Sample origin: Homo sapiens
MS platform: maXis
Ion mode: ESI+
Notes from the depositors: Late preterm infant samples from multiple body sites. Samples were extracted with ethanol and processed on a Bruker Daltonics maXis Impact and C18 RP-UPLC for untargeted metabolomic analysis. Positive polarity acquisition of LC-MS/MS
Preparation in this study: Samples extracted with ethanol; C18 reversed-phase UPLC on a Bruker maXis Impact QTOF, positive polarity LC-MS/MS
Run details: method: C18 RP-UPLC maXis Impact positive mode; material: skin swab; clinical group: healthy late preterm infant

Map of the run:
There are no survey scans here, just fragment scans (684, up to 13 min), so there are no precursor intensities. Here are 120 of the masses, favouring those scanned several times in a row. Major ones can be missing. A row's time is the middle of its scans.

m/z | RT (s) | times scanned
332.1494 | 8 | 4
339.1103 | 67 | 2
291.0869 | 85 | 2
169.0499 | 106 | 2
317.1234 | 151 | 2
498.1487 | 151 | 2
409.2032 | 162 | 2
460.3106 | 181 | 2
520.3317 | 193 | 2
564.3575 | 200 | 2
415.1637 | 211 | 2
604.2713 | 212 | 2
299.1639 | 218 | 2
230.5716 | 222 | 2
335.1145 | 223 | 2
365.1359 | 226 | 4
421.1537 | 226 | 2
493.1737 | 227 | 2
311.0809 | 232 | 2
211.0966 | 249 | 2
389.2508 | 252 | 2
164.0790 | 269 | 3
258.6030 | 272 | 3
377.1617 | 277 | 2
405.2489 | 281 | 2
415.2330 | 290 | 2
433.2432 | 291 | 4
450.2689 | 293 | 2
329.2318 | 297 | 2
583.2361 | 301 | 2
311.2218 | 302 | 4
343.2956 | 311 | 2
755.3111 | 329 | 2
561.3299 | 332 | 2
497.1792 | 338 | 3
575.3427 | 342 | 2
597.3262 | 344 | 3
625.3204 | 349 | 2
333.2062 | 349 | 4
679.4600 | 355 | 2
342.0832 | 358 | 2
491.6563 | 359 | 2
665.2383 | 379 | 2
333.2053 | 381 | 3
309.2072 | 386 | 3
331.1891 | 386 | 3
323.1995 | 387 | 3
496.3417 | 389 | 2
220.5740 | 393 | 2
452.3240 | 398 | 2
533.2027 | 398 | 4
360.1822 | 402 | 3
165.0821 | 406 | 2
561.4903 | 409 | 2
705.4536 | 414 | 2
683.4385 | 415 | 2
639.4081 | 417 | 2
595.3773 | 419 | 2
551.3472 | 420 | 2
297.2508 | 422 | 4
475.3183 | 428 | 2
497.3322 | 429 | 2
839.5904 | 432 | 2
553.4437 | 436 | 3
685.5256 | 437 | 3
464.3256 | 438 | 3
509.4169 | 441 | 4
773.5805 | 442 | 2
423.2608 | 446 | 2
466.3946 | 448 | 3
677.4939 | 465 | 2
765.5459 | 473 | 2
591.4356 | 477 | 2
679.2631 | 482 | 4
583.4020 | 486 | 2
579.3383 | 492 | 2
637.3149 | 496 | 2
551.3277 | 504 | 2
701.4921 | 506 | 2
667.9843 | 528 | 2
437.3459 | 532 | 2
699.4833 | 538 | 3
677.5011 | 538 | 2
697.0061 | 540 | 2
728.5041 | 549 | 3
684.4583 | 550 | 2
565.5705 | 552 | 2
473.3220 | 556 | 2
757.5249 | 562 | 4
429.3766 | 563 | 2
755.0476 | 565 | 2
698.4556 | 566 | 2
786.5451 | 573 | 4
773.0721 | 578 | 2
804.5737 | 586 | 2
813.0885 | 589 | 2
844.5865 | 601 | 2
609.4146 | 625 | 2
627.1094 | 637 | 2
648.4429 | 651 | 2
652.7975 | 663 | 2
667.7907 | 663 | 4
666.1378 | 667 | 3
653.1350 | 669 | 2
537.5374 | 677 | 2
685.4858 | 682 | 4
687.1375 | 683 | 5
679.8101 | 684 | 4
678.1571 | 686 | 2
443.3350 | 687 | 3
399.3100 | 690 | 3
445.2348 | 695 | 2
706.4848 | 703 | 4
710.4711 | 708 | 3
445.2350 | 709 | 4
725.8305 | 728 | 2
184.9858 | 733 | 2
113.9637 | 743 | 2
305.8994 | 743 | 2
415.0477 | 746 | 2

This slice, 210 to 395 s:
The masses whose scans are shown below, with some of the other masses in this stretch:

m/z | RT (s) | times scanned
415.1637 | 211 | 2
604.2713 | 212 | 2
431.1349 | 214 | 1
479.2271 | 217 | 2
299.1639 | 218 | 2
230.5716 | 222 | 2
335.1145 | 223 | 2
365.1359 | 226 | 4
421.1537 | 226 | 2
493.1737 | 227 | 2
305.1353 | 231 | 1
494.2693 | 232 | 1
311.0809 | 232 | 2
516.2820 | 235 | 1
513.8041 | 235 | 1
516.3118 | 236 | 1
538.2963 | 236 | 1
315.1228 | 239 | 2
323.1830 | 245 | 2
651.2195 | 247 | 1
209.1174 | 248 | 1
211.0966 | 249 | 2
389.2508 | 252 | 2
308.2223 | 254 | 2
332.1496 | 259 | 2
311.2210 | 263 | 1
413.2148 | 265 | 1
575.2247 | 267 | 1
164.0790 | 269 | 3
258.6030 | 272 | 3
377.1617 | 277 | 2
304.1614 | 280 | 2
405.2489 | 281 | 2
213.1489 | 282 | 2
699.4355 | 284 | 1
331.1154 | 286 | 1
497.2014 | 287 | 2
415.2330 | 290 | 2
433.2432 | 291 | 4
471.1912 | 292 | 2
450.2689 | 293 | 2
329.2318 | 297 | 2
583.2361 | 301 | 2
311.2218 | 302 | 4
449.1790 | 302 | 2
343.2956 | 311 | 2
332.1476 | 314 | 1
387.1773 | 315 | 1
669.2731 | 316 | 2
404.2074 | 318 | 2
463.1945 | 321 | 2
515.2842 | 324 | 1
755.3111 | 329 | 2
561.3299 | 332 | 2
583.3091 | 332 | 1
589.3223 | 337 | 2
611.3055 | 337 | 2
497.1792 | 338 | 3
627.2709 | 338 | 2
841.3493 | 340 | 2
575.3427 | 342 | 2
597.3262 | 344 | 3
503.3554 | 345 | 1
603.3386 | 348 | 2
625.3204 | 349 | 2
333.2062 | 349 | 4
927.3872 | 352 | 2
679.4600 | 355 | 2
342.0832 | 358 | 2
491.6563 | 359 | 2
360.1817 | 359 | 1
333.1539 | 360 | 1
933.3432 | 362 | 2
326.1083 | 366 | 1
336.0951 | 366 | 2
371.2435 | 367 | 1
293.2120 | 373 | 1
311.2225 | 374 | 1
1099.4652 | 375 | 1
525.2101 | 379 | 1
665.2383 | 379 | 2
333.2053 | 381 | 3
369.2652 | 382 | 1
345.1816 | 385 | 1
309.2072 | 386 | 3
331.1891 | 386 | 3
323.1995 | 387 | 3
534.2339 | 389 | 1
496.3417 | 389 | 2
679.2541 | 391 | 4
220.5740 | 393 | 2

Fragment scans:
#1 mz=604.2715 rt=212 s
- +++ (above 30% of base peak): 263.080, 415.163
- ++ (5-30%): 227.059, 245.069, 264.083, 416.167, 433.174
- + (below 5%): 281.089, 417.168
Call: Best ion formula, uncertain: C30H39N5NaO7+. Another ion of the same compound would help confirm this. Estimated probability 0.73.

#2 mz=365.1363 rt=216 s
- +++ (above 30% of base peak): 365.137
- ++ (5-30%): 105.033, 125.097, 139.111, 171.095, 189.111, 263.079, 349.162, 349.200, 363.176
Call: [M+Na]+ of C20H22O5; best candidate, uncertain: Di(propylene glycol) dibenzoate, CC(COCC(C)OC(=O)c1ccccc1)OC(=O)c1ccccc1. This scan alone may not settle the call. Estimated probability 0.61.
Chance of each structure for C20H22O5 [M+Na]+: Di(propylene glycol) dibenzoate, CC(COCC(C)OC(=O)c1ccccc1)OC(=O)c1ccccc1, p=0.61; 2-(2-benzoyloxypropoxy)propyl benzoate, CC(COC(=O)c1ccccc1)OCC(C)OC(=O)c1ccccc1, p=0.07; other, p=0.32
Assigned peaks: 189.111 = C9H17O4+; 125.097 = C8H13O+

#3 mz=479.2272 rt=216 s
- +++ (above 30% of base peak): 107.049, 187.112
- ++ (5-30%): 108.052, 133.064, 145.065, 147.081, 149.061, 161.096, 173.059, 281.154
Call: Tentatively OCC1OC(OC(CCc2ccc(O)cc2)CC(O)CCc2ccc(O)cc2)C(O)C(O)C1O or a related isomer (C25H34O9, [M+H]+). Estimated probability 0.51. Class: Diarylheptanoids.
Chance of each structure for C25H34O9 [M+H]+: OCC1OC(OC(CCc2ccc(O)cc2)CC(O)CCc2ccc(O)cc2)C(O)C(O)C1O, p=0.32; OCC1OC(OC(CCc2ccc(O)cc2)C(O)CCCc2ccc(O)cc2)C(O)C(O)C1O, p=0.04; other, p=0.64
Assigned peaks: 281.154 = C19H21O2+; 187.112 = C13H15O+; 173.059 = C11H9O2+; 161.096 = C11H13O+; 149.061 = C9H9O2+; 147.081 = C10H11O+; 145.065 = C10H9O+; 133.064 = C9H9O+; 107.049 = C7H7O+

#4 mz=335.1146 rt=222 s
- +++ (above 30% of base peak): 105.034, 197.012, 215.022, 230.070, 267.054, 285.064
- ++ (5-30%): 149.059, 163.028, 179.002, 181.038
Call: Reads as metal adduct ion. Estimated probability 0.66.

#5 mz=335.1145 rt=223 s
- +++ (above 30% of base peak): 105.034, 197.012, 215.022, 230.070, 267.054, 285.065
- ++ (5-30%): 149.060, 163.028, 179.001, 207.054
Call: Reads as metal adduct ion. Estimated probability 0.66.

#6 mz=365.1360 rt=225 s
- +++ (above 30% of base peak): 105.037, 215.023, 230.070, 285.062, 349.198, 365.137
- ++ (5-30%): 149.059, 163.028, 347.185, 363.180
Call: Best ion formula, uncertain: C20H22NaO5+. This scan alone may not settle the call. Some main peaks are unassigned, so the spectrum may be mixed.

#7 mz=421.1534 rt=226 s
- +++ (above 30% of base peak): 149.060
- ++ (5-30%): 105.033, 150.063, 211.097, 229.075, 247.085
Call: Tentative formulas, best first: C19H25N4O5S+ 0.15.

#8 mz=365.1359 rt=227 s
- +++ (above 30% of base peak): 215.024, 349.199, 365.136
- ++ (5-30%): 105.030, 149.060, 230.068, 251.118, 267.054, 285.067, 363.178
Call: Best ion formula, uncertain: C20H22NaO5+. This scan alone may not settle the call.

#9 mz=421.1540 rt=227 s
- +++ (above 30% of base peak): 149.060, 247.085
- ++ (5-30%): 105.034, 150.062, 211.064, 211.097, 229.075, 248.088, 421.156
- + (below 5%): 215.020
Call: Tentative formulas, best first: C19H25N4O5S+ 0.14.

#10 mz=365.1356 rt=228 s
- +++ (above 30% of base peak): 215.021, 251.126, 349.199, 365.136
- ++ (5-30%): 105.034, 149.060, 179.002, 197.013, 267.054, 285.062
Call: Best ion formula, uncertain: C20H22NaO5+. This scan alone may not settle the call.

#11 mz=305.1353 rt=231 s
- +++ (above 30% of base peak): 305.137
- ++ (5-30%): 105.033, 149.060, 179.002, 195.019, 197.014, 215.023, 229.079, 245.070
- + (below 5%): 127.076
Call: Best ion formula, uncertain: C15H22NaO5+. This scan alone may not settle the call.

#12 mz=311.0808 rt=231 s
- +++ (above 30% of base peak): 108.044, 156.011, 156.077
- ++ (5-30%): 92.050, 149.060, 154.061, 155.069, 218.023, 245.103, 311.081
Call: [M+H]+ of C12H14N4O4S, probably Sulfadimethoxine, COc1cc(NS(=O)(=O)c2ccc(N)cc2)nc(OC)n1. Estimated probability 0.78. Class: Benzene and substituted derivatives.
Chance of each structure for C12H14N4O4S [M+H]+: Sulfadimethoxine, COc1cc(NS(=O)(=O)c2ccc(N)cc2)nc(OC)n1, p=0.78; sulphamoprine, COc1cc(OC)nc(NS(=O)(=O)c2ccc(N)cc2)n1, p=0.09; Sulfadoxine, COc1ncnc(NS(=O)(=O)c2ccc(N)cc2)c1OC, p=0.05; other, p=0.08
Assigned peaks: 311.081 = C12H15N4O4S+ (precursor); 245.103 = C12H13N4O2+; 218.023 = C6H8N3O4S+ (piece *S(=O)(=O)Nc1cc(OC)nc(OC)n1); 156.077 = C6H10N3O2+ (piece *Nc1cc(OC)nc(OC)n1); 156.011 = C6H6NO2S+ (piece *S(=O)(=O)c1ccc(N)cc1); 154.061 = C6H8N3O2+ (piece *Nc1cc(OC)nc(OC)n1); 149.060 = C9H9O2+; 108.044 = C6H6NO+; 92.050 = C6H6N+ (piece *c1ccc(N)cc1)

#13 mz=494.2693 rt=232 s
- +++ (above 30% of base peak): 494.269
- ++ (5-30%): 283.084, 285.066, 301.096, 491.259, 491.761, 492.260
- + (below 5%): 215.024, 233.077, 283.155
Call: Best ion formula, uncertain: C24H41NNaO8+. Another ion of the same compound would help confirm this.

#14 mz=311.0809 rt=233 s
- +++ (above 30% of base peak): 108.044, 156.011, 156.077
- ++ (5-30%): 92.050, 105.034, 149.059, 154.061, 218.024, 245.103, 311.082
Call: [M+H]+ of C12H14N4O4S, probably Sulfadimethoxine, COc1cc(NS(=O)(=O)c2ccc(N)cc2)nc(OC)n1. Estimated probability 0.78. Class: Benzene and substituted derivatives.
Chance of each structure for C12H14N4O4S [M+H]+: Sulfadimethoxine, COc1cc(NS(=O)(=O)c2ccc(N)cc2)nc(OC)n1, p=0.78; sulphamoprine, COc1cc(OC)nc(NS(=O)(=O)c2ccc(N)cc2)n1, p=0.09; Sulfadoxine, COc1ncnc(NS(=O)(=O)c2ccc(N)cc2)c1OC, p=0.05; other, p=0.08
Assigned peaks: 311.082 = C12H15N4O4S+ (precursor); 245.103 = C12H13N4O2+; 218.024 = C6H8N3O4S+ (piece *S(=O)(=O)Nc1cc(OC)nc(OC)n1); 156.077 = C6H10N3O2+ (piece *Nc1cc(OC)nc(OC)n1); 156.011 = C6H6NO2S+ (piece *S(=O)(=O)c1ccc(N)cc1); 154.061 = C6H8N3O2+ (piece *Nc1cc(OC)nc(OC)n1); 149.059 = C9H9O2+; 108.044 = C6H6NO+; 105.034 = C7H5O+; 92.050 = C6H6N+ (piece *c1ccc(N)cc1)

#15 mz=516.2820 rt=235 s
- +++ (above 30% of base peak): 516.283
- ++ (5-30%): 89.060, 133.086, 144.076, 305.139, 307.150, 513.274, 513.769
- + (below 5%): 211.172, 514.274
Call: Low-mass fragments fit 89.060 C4H9O2+.

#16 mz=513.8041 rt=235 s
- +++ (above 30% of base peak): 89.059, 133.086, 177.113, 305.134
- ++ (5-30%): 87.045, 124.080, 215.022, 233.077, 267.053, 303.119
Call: Low-mass fragments fit 89.059 C4H9O2+, 87.045 C4H7O2+.

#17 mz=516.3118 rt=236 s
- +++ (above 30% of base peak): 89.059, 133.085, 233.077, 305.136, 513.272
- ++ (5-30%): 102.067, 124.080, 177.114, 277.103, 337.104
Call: Best ion formula, uncertain: C26H46NO9+. This scan alone may not settle the call.

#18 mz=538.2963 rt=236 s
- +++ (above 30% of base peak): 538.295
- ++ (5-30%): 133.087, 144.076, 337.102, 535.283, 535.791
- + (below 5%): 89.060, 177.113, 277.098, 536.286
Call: Best ion formula, uncertain: C26H45NNaO9+. Another ion of the same compound would help confirm this.

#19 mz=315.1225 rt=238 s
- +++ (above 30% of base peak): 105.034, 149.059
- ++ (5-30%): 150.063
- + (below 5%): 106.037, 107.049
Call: [M+H]+ of C18H18O5; best candidate, uncertain: Diethylene glycol dibenzoate, O=C(OCCOCCOC(=O)c1ccccc1)c1ccccc1. Estimated probability 0.56.
Chance of each structure for C18H18O5 [M+H]+: Diethylene glycol dibenzoate, O=C(OCCOCCOC(=O)c1ccccc1)c1ccccc1, p=0.56; other, p=0.44
Assigned peaks: 149.059 = C9H9O2+; 107.049 = C7H7O+; 105.034 = C7H5O+

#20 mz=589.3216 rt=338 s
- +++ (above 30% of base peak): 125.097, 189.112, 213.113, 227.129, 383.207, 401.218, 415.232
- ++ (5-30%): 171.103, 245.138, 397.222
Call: Best ion formula, uncertain: C29H49O12+.
Assigned peaks: 415.232 = C21H35O8+; 401.218 = C20H33O8+; 397.222 = C21H33O7+; 383.207 = C20H31O7+; 245.138 = C12H21O5+; 227.129 = C12H19O4+; 213.113 = C11H17O4+; 189.112 = C9H17O4+; 171.103 = C9H15O3+; 125.097 = C8H13O+

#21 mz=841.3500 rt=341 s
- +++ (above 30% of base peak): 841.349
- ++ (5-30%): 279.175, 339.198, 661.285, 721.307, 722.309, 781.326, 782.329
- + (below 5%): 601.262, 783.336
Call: Losses from the precursor: C2H4O2 to 781.326, C6H12O6 to 661.285.

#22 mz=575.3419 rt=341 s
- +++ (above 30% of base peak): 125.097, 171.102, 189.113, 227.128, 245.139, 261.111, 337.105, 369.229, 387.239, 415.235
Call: Best ion formula, uncertain: C29H51O11+. Estimated probability 0.72.
Assigned peaks: 415.235 = C21H35O8+; 387.239 = C20H35O7+; 369.229 = C20H33O6+; 261.111 = C15H17O4+; 245.139 = C12H21O5+; 227.128 = C12H19O4+; 189.113 = C9H17O4+; 171.102 = C9H15O3+; 125.097 = C8H13O+

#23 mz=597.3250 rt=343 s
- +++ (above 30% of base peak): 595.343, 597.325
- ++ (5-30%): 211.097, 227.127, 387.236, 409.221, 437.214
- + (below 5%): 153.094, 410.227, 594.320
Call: Ion formula C29H50NaO11+; adduct and structure open. Estimated probability 0.98. Class: Glycerolipids.
Assigned peaks: 597.325 = C29H50NaO11+ (precursor); 437.214 = C21H34NaO8+

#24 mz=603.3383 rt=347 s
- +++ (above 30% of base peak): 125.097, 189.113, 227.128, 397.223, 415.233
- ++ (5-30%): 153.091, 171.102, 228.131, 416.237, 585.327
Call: Best ion formula, uncertain: C30H51O12+. Another ion of the same compound would help confirm this. Estimated probability 0.79.
Assigned peaks: 585.327 = C30H49O11+; 415.233 = C21H35O8+; 397.223 = C21H33O7+; 227.128 = C12H19O4+; 189.113 = C9H17O4+; 171.102 = C9H15O3+; 153.091 = C9H13O2+; 125.097 = C8H13O+

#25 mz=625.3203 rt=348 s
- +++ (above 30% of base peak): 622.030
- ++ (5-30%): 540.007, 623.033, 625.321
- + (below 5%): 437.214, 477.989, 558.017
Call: Best ion formula, uncertain: C30H50NaO12+. This scan alone may not settle the call. Some main peaks are unassigned, so the spectrum may be mixed.

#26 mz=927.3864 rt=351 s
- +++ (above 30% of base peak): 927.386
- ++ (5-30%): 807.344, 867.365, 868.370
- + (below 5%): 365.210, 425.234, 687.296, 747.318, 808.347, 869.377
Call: Losses from the precursor: C2H4O2 to 867.365, C6H12O6 to 747.318.

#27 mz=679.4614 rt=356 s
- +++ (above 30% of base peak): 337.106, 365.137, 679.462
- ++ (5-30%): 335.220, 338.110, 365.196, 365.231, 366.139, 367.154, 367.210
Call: Tentative formulas, best first: C42H63O7+ 0.12.

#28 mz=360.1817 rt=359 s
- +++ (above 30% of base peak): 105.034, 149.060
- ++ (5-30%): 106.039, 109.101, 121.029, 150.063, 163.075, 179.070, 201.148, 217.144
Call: Best ion formula, uncertain: C20H26NO5+. Estimated probability 0.53.
Assigned peaks: 217.144 = C11H21O4+; 201.148 = C11H21O3+; 179.070 = C10H11O3+; 163.075 = C10H11O2+; 149.060 = C9H9O2+; 121.029 = C7H5O2+; 109.101 = C8H13+; 105.034 = C7H5O+

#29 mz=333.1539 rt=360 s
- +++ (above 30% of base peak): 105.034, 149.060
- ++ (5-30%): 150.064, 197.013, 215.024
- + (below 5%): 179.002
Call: [M+NH4]+ of C18H18O5; best candidate, uncertain: Diethylene glycol dibenzoate, O=C(OCCOCCOC(=O)c1ccccc1)c1ccccc1. What was isolated is the M+1 isotope of that ion. Estimated probability 0.66.

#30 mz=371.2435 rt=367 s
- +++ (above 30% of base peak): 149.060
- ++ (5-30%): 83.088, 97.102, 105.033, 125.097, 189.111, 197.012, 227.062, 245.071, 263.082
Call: Best ion formula, uncertain: C20H35O6+. Another ion of the same compound would help confirm this. Estimated probability 0.57.
Assigned peaks: 189.111 = C9H17O4+; 149.060 = C9H9O2+; 125.097 = C8H13O+; 105.033 = C7H5O+; 97.102 = C7H13+

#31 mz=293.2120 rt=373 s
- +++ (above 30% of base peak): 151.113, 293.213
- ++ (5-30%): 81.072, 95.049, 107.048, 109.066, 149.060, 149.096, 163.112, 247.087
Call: Best ion formula, uncertain: C18H29O3+. Estimated probability 0.89.
Assigned peaks: 293.213 = C18H29O3+ (precursor); 163.112 = C11H15O+; 151.113 = C10H15O+; 149.096 = C10H13O+; 149.060 = C9H9O2+; 109.066 = C7H9O+; 107.048 = C7H7O+; 95.049 = C6H7O+

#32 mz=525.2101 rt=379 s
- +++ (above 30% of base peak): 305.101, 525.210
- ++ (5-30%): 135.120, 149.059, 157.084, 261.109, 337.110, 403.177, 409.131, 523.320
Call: Tentative formulas, best first: C27H34NaO9+ 0.34.

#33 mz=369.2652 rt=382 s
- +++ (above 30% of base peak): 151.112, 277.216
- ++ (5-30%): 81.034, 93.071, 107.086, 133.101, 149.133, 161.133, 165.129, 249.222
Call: Probably MG 18:3;O, C21H36O5, as [M+H]+. Estimated probability 0.72.
Assigned peaks: 277.216 = C18H29O2+; 249.222 = C17H29O+; 165.129 = C11H17O+; 161.133 = C12H17+; 151.112 = C10H15O+; 149.133 = C11H17+; 133.101 = C10H13+; 107.086 = C8H11+; 93.071 = C7H9+; 81.034 = C5H5O+

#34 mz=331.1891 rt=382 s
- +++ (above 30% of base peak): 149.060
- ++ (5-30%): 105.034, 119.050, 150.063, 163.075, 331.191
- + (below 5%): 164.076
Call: [M+Na]+ of C18H28O4; best candidate, uncertain: 2-(2-heptoxyethoxy)ethyl benzoate, CCCCCCCOCCOCCOC(=O)c1ccccc1. Estimated probability 0.58.
Chance of each structure for C18H28O4 [M+Na]+: 2-(2-heptoxyethoxy)ethyl benzoate, CCCCCCCOCCOCCOC(=O)c1ccccc1, p=0.58; other, p=0.42
Assigned peaks: 331.191 = C18H28NaO4+ (precursor); 163.075 = C10H11O2+; 149.060 = C9H9O2+; 119.050 = C8H7O+; 105.034 = C7H5O+

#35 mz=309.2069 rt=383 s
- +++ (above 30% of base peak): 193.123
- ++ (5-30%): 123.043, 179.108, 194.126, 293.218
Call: Appears at about the same time as scan 34, and the two masses fit one molecule, C18H28O4, as [M+Na]+ there and [M+H]+ here. The ion is then C18H29O4+.
Assigned peaks: 193.123 = C12H17O2+; 179.108 = C11H15O2+; 123.043 = C7H7O2+

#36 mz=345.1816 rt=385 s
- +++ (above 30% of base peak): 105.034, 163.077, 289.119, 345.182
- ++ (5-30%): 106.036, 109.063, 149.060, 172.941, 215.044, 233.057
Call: C15H31NaO5P+; most likely C15H31O5P as [M+Na]+. No structure assigned. Estimated probability 0.71. Class: Organic phosphonic acids and derivatives. This scan alone may not settle the call.
Chance of each structure for C15H31O5P [M+Na]+: butyl 3-dibutoxyphosphorylpropanoate, CCCCOC(=O)CCP(=O)(OCCCC)OCCCC, p=0.33; butyl 2-dibutoxyphosphorylpropanoate, CCCCOC(=O)C(C)P(=O)(OCCCC)OCCCC, p=0.05; other, p=0.62
Assigned peaks: 345.182 = C15H31NaO5P+ (precursor); 289.119 = C11H23NaO5P+; 233.057 = C7H15NaO5P+; 215.044 = C7H13NaO4P+; 163.077 = C10H11O2+; 149.060 = C9H9O2+; 105.034 = C7H5O+

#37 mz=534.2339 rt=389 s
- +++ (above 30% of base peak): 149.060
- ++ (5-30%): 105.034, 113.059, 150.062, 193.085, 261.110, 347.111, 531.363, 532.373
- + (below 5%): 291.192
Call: C27H36NO10+; most likely C27H32O10 as [M+NH4]+. No structure assigned. Estimated probability 0.87. Class: Benzene and substituted derivatives. This scan alone may not settle the call.
Chance of each structure for C27H32O10 [M+NH4]+: O=C(CCCC(=O)OCCOCCOC(=O)c1ccccc1)OCCOCCOC(=O)c1ccccc1 (in silico), p=0.13; CC(CC(=O)OCCOCCOC(=O)c1ccccc1)C(=O)OCCOCCOC(=O)c1ccccc1 (in silico), p=0.03; other, p=0.84
Assigned peaks: 347.111 = C18H19O7+; 261.110 = C15H17O4+; 193.085 = C11H13O3+; 149.060 = C9H9O2+; 113.059 = C6H9O2+; 105.034 = C7H5O+

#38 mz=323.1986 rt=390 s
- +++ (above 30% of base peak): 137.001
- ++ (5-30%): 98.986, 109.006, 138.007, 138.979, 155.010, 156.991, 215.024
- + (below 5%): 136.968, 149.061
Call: Comes out with scan 36, and the two masses fit one molecule, C15H31O5P, as [M+Na]+ there and [M+H]+ here. The ion is then C15H32O5P+.
Chance of each structure for C15H31O5P [M+H]+: butyl 3-dibutoxyphosphorylpropanoate, CCCCOC(=O)CCP(=O)(OCCCC)OCCCC, p=0.35; butyl 2-dibutoxyphosphorylpropanoate, CCCCOC(=O)C(C)P(=O)(OCCCC)OCCCC, p=0.07; other, p=0.58
Assigned peaks: 155.010 = C3H8O5P+; 149.061 = C9H9O2+; 138.979 = C2H4O5P+; 137.001 = C3H6O4P+; 109.006 = C2H6O3P+; 98.986 = H4O4P+

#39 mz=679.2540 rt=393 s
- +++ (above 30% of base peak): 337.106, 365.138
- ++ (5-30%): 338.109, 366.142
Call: Best ion formula, uncertain: C38H40NaO10+. Another ion of the same compound would help confirm this. Estimated probability 0.67.

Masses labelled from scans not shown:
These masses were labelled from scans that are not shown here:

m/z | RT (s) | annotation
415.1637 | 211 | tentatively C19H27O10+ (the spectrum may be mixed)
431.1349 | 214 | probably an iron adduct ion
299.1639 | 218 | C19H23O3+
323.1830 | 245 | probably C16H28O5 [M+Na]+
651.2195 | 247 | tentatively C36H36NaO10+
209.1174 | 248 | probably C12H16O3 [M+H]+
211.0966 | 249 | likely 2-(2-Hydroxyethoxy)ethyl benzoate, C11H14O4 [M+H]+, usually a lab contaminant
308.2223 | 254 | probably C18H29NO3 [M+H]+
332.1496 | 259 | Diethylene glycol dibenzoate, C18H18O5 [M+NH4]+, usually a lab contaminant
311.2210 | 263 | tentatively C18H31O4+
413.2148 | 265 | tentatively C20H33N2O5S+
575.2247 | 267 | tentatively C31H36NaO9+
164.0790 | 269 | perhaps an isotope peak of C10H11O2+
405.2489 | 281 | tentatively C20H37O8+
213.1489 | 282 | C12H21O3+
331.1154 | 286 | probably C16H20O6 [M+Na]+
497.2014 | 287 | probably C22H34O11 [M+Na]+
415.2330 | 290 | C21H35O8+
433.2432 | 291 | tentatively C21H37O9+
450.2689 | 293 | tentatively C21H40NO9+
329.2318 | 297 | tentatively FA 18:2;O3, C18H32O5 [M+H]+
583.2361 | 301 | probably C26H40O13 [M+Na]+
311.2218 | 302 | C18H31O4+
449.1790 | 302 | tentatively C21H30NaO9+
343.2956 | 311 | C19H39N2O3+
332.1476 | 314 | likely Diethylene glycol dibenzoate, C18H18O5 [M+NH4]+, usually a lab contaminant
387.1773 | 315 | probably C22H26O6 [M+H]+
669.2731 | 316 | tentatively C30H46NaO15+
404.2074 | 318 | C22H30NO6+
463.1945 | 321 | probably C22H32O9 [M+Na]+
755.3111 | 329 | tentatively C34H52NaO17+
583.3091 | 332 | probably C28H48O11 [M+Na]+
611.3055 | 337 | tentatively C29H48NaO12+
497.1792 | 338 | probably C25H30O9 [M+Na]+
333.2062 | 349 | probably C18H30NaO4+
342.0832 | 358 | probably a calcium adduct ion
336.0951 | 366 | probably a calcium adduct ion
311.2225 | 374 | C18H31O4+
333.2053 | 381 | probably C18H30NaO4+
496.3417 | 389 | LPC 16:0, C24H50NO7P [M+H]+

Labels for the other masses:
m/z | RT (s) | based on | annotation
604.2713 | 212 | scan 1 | tentatively C30H39N5NaO7+
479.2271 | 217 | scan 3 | tentatively OCC1OC(OC(CCc2ccc(O)cc2)CC(O)CCc2ccc(O)cc2)C(O)C(O)C1O or an isomer, C25H34O9 [M+H]+
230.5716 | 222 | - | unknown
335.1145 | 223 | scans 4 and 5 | probably a metal adduct ion
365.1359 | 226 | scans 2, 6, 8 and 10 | tentatively Di(propylene glycol) dibenzoate, C20H22O5 [M+Na]+, usually a lab contaminant
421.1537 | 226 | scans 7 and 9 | unknown
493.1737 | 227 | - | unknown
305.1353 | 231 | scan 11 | tentatively C15H22NaO5+
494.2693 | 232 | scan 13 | tentatively C24H41NNaO8+
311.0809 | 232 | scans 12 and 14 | likely Sulfadimethoxine, C12H14N4O4S [M+H]+, often an added standard
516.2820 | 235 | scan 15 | unknown
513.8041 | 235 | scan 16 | unknown
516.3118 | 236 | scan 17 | tentatively C26H46NO9+
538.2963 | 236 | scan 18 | tentatively C26H45NNaO9+
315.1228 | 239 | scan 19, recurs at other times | tentatively Diethylene glycol dibenzoate, C18H18O5 [M+H]+, usually a lab contaminant (perhaps background, or a peak's tail)
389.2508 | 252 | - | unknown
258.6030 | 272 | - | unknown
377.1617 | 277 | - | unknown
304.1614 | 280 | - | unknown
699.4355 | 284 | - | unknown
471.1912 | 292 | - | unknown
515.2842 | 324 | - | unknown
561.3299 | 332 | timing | probably [M+H]+ of the molecule that gives 583.3091 (C28H48O11)
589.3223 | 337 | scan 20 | tentatively C29H49O12+
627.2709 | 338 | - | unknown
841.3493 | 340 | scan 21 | unknown
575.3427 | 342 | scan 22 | tentatively C29H51O11+
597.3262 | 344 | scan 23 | C29H50NaO11+
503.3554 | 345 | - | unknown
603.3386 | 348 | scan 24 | tentatively C30H51O12+
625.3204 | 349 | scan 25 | tentatively C30H50NaO12+ (the spectrum may be mixed)
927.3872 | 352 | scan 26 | unknown
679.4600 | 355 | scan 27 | unknown
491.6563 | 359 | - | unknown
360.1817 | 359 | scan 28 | tentatively C20H26NO5+
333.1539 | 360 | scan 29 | perhaps an isotope peak of C18H22NO5+
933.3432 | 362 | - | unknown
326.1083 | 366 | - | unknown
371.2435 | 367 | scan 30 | tentatively C20H35O6+
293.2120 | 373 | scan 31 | tentatively C18H29O3+
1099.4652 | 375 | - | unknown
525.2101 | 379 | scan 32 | unknown
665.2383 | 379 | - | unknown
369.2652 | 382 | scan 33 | likely MG 18:3;O, C21H36O5 [M+H]+
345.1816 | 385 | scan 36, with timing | probably [M+Na]+ of the molecule that gives 323.1995 (C15H31O5P)
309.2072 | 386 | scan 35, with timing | probably [M+H]+ of the molecule that gives 331.1891 (tentatively 2-(2-heptoxyethoxy)ethyl benzoate), usually a lab contaminant
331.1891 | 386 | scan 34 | tentatively 2-(2-heptoxyethoxy)ethyl benzoate, C18H28O4 [M+Na]+, usually a lab contaminant
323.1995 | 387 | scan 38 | probably C15H31O5P [M+H]+
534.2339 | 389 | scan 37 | probably C27H32O10 [M+NH4]+
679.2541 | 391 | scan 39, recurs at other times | tentatively C38H40NaO10+ (perhaps background, or a peak's tail)
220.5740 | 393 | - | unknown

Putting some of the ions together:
- At 332 s, 2 masses probably come from one molecule, C28H48O11: 583.3091 [M+Na]+ and 561.3299 [M+H]+.
- At 386 s, 2 masses probably come from one molecule, tentatively 2-(2-heptoxyethoxy)ethyl benzoate (C18H28O4), usually a lab contaminant: 331.1891 [M+Na]+ and 309.2072 [M+H]+.
- At 387 s, 2 masses probably come from one molecule, C15H31O5P: 323.1995 [M+H]+ and 345.1816 [M+Na]+.